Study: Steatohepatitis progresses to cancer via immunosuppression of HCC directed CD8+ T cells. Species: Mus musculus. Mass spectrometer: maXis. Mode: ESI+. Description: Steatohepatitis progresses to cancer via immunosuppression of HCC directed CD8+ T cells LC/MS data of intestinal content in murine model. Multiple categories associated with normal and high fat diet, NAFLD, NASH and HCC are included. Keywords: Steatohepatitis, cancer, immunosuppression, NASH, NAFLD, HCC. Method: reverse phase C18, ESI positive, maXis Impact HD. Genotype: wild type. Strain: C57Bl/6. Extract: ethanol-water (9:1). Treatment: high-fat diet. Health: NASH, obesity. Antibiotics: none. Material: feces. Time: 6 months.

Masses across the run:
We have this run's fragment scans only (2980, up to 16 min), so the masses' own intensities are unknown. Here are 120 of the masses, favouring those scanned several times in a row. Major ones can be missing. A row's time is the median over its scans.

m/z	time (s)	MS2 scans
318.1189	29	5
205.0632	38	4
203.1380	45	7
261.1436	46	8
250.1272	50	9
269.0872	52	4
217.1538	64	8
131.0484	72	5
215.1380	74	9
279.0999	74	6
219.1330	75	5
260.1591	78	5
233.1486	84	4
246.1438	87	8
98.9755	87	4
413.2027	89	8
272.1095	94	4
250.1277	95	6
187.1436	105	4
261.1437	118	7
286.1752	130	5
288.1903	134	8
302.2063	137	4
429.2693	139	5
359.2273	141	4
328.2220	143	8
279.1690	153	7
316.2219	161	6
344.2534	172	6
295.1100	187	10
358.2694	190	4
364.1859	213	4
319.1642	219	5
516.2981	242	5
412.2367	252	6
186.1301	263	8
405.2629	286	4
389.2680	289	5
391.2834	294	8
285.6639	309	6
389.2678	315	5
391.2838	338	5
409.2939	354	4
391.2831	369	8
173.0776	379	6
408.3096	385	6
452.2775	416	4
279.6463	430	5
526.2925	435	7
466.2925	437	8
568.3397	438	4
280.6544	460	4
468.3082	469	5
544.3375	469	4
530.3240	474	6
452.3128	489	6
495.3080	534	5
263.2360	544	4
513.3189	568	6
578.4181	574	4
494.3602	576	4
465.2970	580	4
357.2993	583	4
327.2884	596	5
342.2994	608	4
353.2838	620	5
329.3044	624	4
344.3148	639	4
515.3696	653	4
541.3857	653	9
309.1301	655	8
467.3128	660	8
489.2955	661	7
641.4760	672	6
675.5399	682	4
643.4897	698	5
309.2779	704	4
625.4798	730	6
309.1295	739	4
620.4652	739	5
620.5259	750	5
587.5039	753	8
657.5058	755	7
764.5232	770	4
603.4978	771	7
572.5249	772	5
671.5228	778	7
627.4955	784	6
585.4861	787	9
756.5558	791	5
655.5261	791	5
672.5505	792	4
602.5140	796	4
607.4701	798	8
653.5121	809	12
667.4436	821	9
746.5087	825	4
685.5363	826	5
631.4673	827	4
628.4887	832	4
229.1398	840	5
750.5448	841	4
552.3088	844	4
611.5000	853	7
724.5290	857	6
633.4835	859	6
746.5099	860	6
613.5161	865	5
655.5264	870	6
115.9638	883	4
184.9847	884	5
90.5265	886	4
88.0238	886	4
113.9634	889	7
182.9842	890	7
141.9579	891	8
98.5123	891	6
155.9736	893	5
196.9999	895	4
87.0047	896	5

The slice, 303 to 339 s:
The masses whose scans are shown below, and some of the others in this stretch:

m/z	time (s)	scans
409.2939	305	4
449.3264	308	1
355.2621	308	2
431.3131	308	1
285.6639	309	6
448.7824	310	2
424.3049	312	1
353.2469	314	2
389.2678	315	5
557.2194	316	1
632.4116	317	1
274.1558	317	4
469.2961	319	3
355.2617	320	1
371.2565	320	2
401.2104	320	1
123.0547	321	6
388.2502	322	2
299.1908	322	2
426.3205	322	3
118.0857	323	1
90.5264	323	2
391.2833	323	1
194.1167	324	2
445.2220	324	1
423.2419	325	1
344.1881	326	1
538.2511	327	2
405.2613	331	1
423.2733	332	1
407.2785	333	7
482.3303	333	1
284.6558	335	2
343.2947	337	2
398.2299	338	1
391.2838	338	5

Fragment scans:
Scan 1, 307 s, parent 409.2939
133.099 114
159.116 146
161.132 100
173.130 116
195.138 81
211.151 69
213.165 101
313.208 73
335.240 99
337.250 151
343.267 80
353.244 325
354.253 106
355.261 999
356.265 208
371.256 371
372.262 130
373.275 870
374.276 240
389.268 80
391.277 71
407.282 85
Likely Muricholic acid, CC(CCC(=O)O)C1CCC2C3C(O)C(O)C4CC(O)CCC4(C)C3CCC12C or a close isomer (C24H40O5, [M+H]+). Likely class: Steroids and steroid derivatives.
Annotated peaks: 373.275 C24H37O3+ loss of 2 H2O; 355.261 C24H35O2+ loss of 3 H2O; 337.250 C24H33O+; 195.138 C12H19O2+; 173.130 C13H17+; 161.132 C12H17+; 159.116 C12H15+; 133.099 C10H13+
Possible structures for C24H40O5 [M+H]+ (probability): Muricholic acid, CC(CCC(=O)O)C1CCC2C3C(O)C(O)C4CC(O)CCC4(C)C3CCC12C: 0.18; 3alpha,11beta,12beta-Trihydroxy-5beta-cholan-24-oic Acid, CC(CCC(=O)O)C1CCC2C3CCC4CC(O)CCC4(C)C3C(O)C(O)C12C: 0.04; 3beta,5alpha,6beta-Trihydroxycholan-24-oic Acid, CC(CCC(=O)O)C1CCC2C3CC(O)C4(O)CC(O)CCC4(C)C3CCC12C: 0.03; none of these: 0.75

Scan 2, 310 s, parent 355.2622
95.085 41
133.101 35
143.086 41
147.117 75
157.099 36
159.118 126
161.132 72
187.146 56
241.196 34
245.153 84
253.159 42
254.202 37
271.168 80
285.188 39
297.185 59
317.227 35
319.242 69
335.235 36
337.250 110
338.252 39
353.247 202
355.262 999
Ion C24H35O2+, likely [M+H-2H2O]+ of C24H38O4; structure open.
Annotated peaks: 355.262 precursor; 337.250 C24H33O+ loss of H2O; 319.242 C24H31+ loss of 2 H2O; 297.185 C20H25O2+ loss of C4H10; 271.168 C18H23O2+ loss of C6H12; 253.159 C18H21O+ loss of C6H14O; 245.153 C16H21O2+ loss of C8H14; 241.196 C18H25+ loss of C6H10O2; 161.132 C12H17+ loss of C12H18O2; 147.117 C11H15+; 143.086 C11H11+; 133.101 C10H13+; 95.085 C7H11+
Possible structures for C24H38O4 [M+H-2H2O]+ (probability): Apocholic acid, CC(CCC(=O)O)C1CCC2=C3CCC4CC(O)CCC4(C)C3CC(O)C21C: 0.27; 3a,7k-chenodeoxy-cholic-acid, CC(CCC(=O)O)C1CCC2C3C(=O)CC4CC(O)CCC4(C)C3CCC12C: 0.08; none of these: 0.65

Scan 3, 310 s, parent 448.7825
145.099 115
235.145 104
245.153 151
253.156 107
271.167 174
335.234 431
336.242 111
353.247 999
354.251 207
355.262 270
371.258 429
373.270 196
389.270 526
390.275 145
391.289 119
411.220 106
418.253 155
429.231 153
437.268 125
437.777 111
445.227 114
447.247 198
Formula: undetermined. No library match.

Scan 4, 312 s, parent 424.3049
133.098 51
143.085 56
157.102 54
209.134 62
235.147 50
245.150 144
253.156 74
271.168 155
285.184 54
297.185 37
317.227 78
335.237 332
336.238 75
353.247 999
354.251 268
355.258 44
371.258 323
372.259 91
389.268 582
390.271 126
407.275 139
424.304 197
[M+NH4]+ of C24H38O5; best candidate, uncertain: 7-Ketodeoxycholic acid, CC(CCC(=O)O)C1CCC2C3C(=O)CC4CC(O)CCC4(C)C3CC(O)C12C. Likely class: Steroids and steroid derivatives.
Annotated peaks: 424.304 precursor; 407.275 C24H39O5+ loss of NH3; 389.268 C24H37O4+ loss of H2O + NH3; 371.258 C24H35O3+ loss of 2 H2O + NH3; 353.247 C24H33O2+; 335.237 C24H31O+; 157.102 C12H13+; 143.085 C11H11+
Possible structures for C24H38O5 [M+NH4]+ (probability): 7-Ketodeoxycholic acid, CC(CCC(=O)O)C1CCC2C3C(=O)CC4CC(O)CCC4(C)C3CC(O)C12C: 0.64; none of these: 0.36

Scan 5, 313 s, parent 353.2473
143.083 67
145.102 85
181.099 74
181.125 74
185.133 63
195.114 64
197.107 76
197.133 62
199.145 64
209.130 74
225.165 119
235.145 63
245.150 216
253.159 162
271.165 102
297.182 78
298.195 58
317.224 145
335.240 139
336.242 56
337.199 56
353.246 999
Best ion formula, uncertain: C24H33O2+. May be an in-source fragment.

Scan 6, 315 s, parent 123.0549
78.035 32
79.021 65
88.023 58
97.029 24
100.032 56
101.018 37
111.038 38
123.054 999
Best ion formula, uncertain: C6H7N2O+. This scan alone may not settle the call.

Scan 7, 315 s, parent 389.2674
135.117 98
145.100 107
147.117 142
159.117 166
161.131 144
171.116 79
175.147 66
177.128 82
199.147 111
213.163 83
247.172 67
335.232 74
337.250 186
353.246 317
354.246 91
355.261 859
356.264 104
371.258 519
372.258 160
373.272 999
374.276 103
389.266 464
Comes out with scan 4, and together they fit one molecule, C24H38O5, as [M+NH4]+ there and [M+H-H2O]+ here. The ion is then C24H37O4+.

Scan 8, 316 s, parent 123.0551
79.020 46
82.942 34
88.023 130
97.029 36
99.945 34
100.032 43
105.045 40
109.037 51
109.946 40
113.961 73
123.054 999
Best ion formula, uncertain: C6H7N2O+. This scan alone may not settle the call.

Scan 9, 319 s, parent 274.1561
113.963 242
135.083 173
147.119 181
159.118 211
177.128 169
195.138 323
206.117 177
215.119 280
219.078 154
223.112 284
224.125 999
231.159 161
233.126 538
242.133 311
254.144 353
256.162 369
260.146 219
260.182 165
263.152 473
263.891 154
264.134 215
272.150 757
Formula: undetermined. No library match.

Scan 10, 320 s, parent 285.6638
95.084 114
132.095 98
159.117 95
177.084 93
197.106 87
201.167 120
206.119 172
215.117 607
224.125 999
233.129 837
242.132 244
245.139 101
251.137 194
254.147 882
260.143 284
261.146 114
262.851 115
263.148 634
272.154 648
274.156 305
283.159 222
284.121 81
Formula: undetermined. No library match.

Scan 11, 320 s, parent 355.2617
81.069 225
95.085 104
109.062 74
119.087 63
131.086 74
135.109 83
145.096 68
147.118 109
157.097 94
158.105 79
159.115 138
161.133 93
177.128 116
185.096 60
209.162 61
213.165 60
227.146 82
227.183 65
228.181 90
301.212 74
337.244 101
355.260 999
Best ion formula, uncertain: C24H35O2+.

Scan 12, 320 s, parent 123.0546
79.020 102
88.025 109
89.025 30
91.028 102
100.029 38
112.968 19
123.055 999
Best ion formula, uncertain: C6H7N2O+. This scan alone may not settle the call.

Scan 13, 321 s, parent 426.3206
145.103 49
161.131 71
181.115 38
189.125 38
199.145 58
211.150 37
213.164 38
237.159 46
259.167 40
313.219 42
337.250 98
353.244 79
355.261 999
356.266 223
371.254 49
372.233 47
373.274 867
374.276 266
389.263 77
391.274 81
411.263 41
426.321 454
Ion C24H44NO5+, likely [M+NH4]+ of C24H40O5; structure open. Likely class: Steroids and steroid derivatives. This scan alone may not settle the call.
Annotated peaks: 426.321 precursor; 373.274 C24H37O3+ loss of 2 H2O + NH3; 355.261 C24H35O2+; 337.250 C24H33O+; 161.131 C12H17+
Possible structures for C24H40O5 [M+NH4]+ (probability): Muricholic acid, CC(CCC(=O)O)C1CCC2C3C(O)C(O)C4CC(O)CCC4(C)C3CCC12C: 0.23; cholic acid, CC(CCC(=O)O)C1CCC2C3C(O)CC4CC(O)CCC4(C)C3CC(O)C12C: 0.07; 1,3,12-Trihydroxycholan-24-oic acid, CC(CCC(=O)O)C1CCC2C3CCC4CC(O)CC(O)C4(C)C3CC(O)C12C: 0.04; 1beta,3alpha,7alpha-Trihydroxy-5beta-cholan-24-oic Acid, CC(CCC(=O)O)C1CCC2C3C(O)CC4CC(O)CC(O)C4(C)C3CCC12C: 0.03; none of these: 0.63

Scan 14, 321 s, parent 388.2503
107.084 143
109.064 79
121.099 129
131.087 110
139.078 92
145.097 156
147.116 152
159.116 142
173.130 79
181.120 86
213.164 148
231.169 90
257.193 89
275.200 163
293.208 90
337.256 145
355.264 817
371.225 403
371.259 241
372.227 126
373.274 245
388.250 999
Precursor loses NH3 to 371.225. Small ions: 147.116 C11H15+. Formula: undetermined. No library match.

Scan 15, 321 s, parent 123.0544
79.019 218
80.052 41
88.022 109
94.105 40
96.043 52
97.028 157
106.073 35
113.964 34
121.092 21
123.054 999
Ion C6H7N2O+, likely [M+H]+ of C6H6N2O; structure open.

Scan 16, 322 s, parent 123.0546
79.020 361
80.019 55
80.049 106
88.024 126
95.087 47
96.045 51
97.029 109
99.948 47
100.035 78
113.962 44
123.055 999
Best ion formula, uncertain: C6H7N2O+. This scan alone may not settle the call.

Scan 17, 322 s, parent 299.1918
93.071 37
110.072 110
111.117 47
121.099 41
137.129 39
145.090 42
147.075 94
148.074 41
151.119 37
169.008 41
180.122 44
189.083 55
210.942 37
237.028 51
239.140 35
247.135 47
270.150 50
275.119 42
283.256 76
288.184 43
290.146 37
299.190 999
Small ions: 147.075 C5H11N2O3+, 111.117 C8H15+. Formula: undetermined. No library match.

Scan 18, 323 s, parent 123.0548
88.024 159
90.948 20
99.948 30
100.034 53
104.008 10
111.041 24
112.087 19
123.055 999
Best ion formula, uncertain: C6H7N2O+.

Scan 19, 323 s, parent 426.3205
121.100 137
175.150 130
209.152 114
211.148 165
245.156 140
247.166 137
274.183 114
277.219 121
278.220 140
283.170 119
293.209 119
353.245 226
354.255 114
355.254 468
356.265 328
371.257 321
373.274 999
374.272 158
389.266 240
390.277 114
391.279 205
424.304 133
Best ion formula, uncertain: C24H44NO5+.

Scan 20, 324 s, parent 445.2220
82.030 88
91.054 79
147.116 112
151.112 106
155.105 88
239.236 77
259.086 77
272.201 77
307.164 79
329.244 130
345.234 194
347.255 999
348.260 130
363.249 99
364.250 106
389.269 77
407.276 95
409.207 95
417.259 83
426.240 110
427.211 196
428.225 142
Precursor loses H2O to 427.211. Small ions: 151.112 C10H15O+, 82.030 C4H4NO+. Formula: undetermined. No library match.

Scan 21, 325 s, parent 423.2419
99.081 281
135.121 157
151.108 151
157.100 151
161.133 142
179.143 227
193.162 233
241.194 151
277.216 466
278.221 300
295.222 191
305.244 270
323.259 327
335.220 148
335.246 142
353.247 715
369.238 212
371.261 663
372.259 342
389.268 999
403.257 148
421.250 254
Best ion formula, uncertain: C20H39O7S+. This scan alone may not settle the call. Much of the strong signal is not assigned to this ion.

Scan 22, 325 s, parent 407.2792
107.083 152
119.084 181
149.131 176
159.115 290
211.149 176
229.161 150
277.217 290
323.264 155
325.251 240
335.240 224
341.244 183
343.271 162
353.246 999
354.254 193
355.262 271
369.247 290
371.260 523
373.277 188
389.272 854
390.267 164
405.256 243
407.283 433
The ion is C24H39O5+.

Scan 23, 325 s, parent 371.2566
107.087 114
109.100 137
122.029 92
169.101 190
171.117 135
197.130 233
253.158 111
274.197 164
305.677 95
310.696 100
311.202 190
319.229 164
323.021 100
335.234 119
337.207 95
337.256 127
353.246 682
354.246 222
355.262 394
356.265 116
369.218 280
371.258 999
The ion is C24H35O3+. May be an in-source fragment.

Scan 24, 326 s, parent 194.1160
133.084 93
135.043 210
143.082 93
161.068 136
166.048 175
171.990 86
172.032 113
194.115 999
Best ion formula, uncertain: C11H16NO2+. This scan alone may not settle the call.

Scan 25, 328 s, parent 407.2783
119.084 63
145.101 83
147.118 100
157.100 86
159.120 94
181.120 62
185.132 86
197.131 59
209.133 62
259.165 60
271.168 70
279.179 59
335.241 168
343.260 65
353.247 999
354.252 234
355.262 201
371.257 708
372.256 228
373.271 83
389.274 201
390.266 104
[M+H]+ of C24H38O5; a weak lead is 3-Dehydrocholic acid, CC(CCC(=O)O)C1CCC2C3C(O)CC4CC(=O)CCC4(C)C3CC(O)C12C or something close to it. Likely class: Steroids and steroid derivatives.
Annotated peaks: 371.257 C24H35O3+ loss of 2 H2O; 353.247 C24H33O2+ loss of 3 H2O; 343.260 C23H35O2+ loss of CH2O2 + H2O; 209.133 C16H17+; 197.131 C15H17+; 185.132 C14H17+; 157.100 C12H13+; 147.118 C11H15+; 145.101 C11H13+; 119.084 C9H11+
Possible structures for C24H38O5 [M+H]+ (probability): 3-Dehydrocholic acid, CC(CCC(=O)O)C1CCC2C3C(O)CC4CC(=O)CCC4(C)C3CC(O)C12C: 0.24; none of these: 0.76

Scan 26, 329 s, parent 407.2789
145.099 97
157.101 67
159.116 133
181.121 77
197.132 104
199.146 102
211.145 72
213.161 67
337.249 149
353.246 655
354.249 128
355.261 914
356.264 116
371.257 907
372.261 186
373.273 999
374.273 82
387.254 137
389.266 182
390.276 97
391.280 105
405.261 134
The ion is C24H39O5+.

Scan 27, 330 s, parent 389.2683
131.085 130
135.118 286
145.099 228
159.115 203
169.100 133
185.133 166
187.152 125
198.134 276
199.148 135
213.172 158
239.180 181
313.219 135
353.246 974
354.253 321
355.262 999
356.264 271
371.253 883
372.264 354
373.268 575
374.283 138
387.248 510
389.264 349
This mass peaks at the same time as that of scan 4, and together they fit one molecule, C24H38O5, as [M+NH4]+ there and [M+H-H2O]+ here. That would make the ion C24H37O4+.

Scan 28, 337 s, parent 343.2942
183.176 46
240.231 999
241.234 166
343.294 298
The ion is C19H39N2O3+. Likely class: Carboxylic acids and derivatives.
Annotated peaks: 343.294 precursor; 240.231 C15H30NO+ loss of C4H9NO2

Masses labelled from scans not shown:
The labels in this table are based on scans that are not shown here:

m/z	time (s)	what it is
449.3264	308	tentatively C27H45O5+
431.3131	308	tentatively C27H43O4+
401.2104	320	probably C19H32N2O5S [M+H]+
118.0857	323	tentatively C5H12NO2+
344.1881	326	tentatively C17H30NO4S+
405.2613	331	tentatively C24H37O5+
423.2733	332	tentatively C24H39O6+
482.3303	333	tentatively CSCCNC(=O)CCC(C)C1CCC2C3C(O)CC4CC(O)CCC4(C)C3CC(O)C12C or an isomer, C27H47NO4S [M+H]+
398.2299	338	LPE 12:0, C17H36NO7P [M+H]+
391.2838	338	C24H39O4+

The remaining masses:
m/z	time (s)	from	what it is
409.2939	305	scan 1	likely Muricholic acid or an isomer, C24H40O5 [M+H]+
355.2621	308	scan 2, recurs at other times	probably C24H38O4 [M+H-2H2O]+ (perhaps background, or a peak's tail)
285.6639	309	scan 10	unassigned
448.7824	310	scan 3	unassigned
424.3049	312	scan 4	tentatively 7-Ketodeoxycholic acid, C24H38O5 [M+NH4]+
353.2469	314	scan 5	tentatively C24H33O2+
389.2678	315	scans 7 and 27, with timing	probably [M+H-H2O]+ of the molecule that gives 424.3049 (tentatively 7-Ketodeoxycholic acid)
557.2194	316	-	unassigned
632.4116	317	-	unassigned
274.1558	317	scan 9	unassigned
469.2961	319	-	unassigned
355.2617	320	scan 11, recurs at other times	tentatively C24H35O2+ (perhaps background, or a peak's tail)
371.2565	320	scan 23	probably C24H35O3+
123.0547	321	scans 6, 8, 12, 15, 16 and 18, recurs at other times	probably C6H6N2O [M+H]+ (perhaps background, or a peak's tail)
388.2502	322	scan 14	unassigned
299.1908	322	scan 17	unassigned
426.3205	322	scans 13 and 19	probably C24H40O5 [M+NH4]+
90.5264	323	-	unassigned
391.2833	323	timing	probably [M+H-H2O]+ of the molecule that gives 426.3205 (C24H40O5)
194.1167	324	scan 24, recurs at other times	tentatively C11H16NO2+ (perhaps background, or a peak's tail)
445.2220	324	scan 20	unassigned
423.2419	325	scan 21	tentatively C20H39O7S+ (the spectrum may be mixed)
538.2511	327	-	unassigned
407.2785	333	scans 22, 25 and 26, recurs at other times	tentatively 3-Dehydrocholic acid or an isomer, C24H38O5 [M+H]+ (perhaps background, or a peak's tail)
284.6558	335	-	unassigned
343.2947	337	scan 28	C19H39N2O3+

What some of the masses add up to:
- At 312 s, 2 masses probably come from one molecule, tentatively 7-Ketodeoxycholic acid (C24H38O5): 424.3049 [M+NH4]+ and 389.2678 [M+H-H2O]+.
- At 322 s, 2 masses probably come from one molecule, C24H40O5: 426.3205 [M+NH4]+ and 391.2833 [M+H-H2O]+.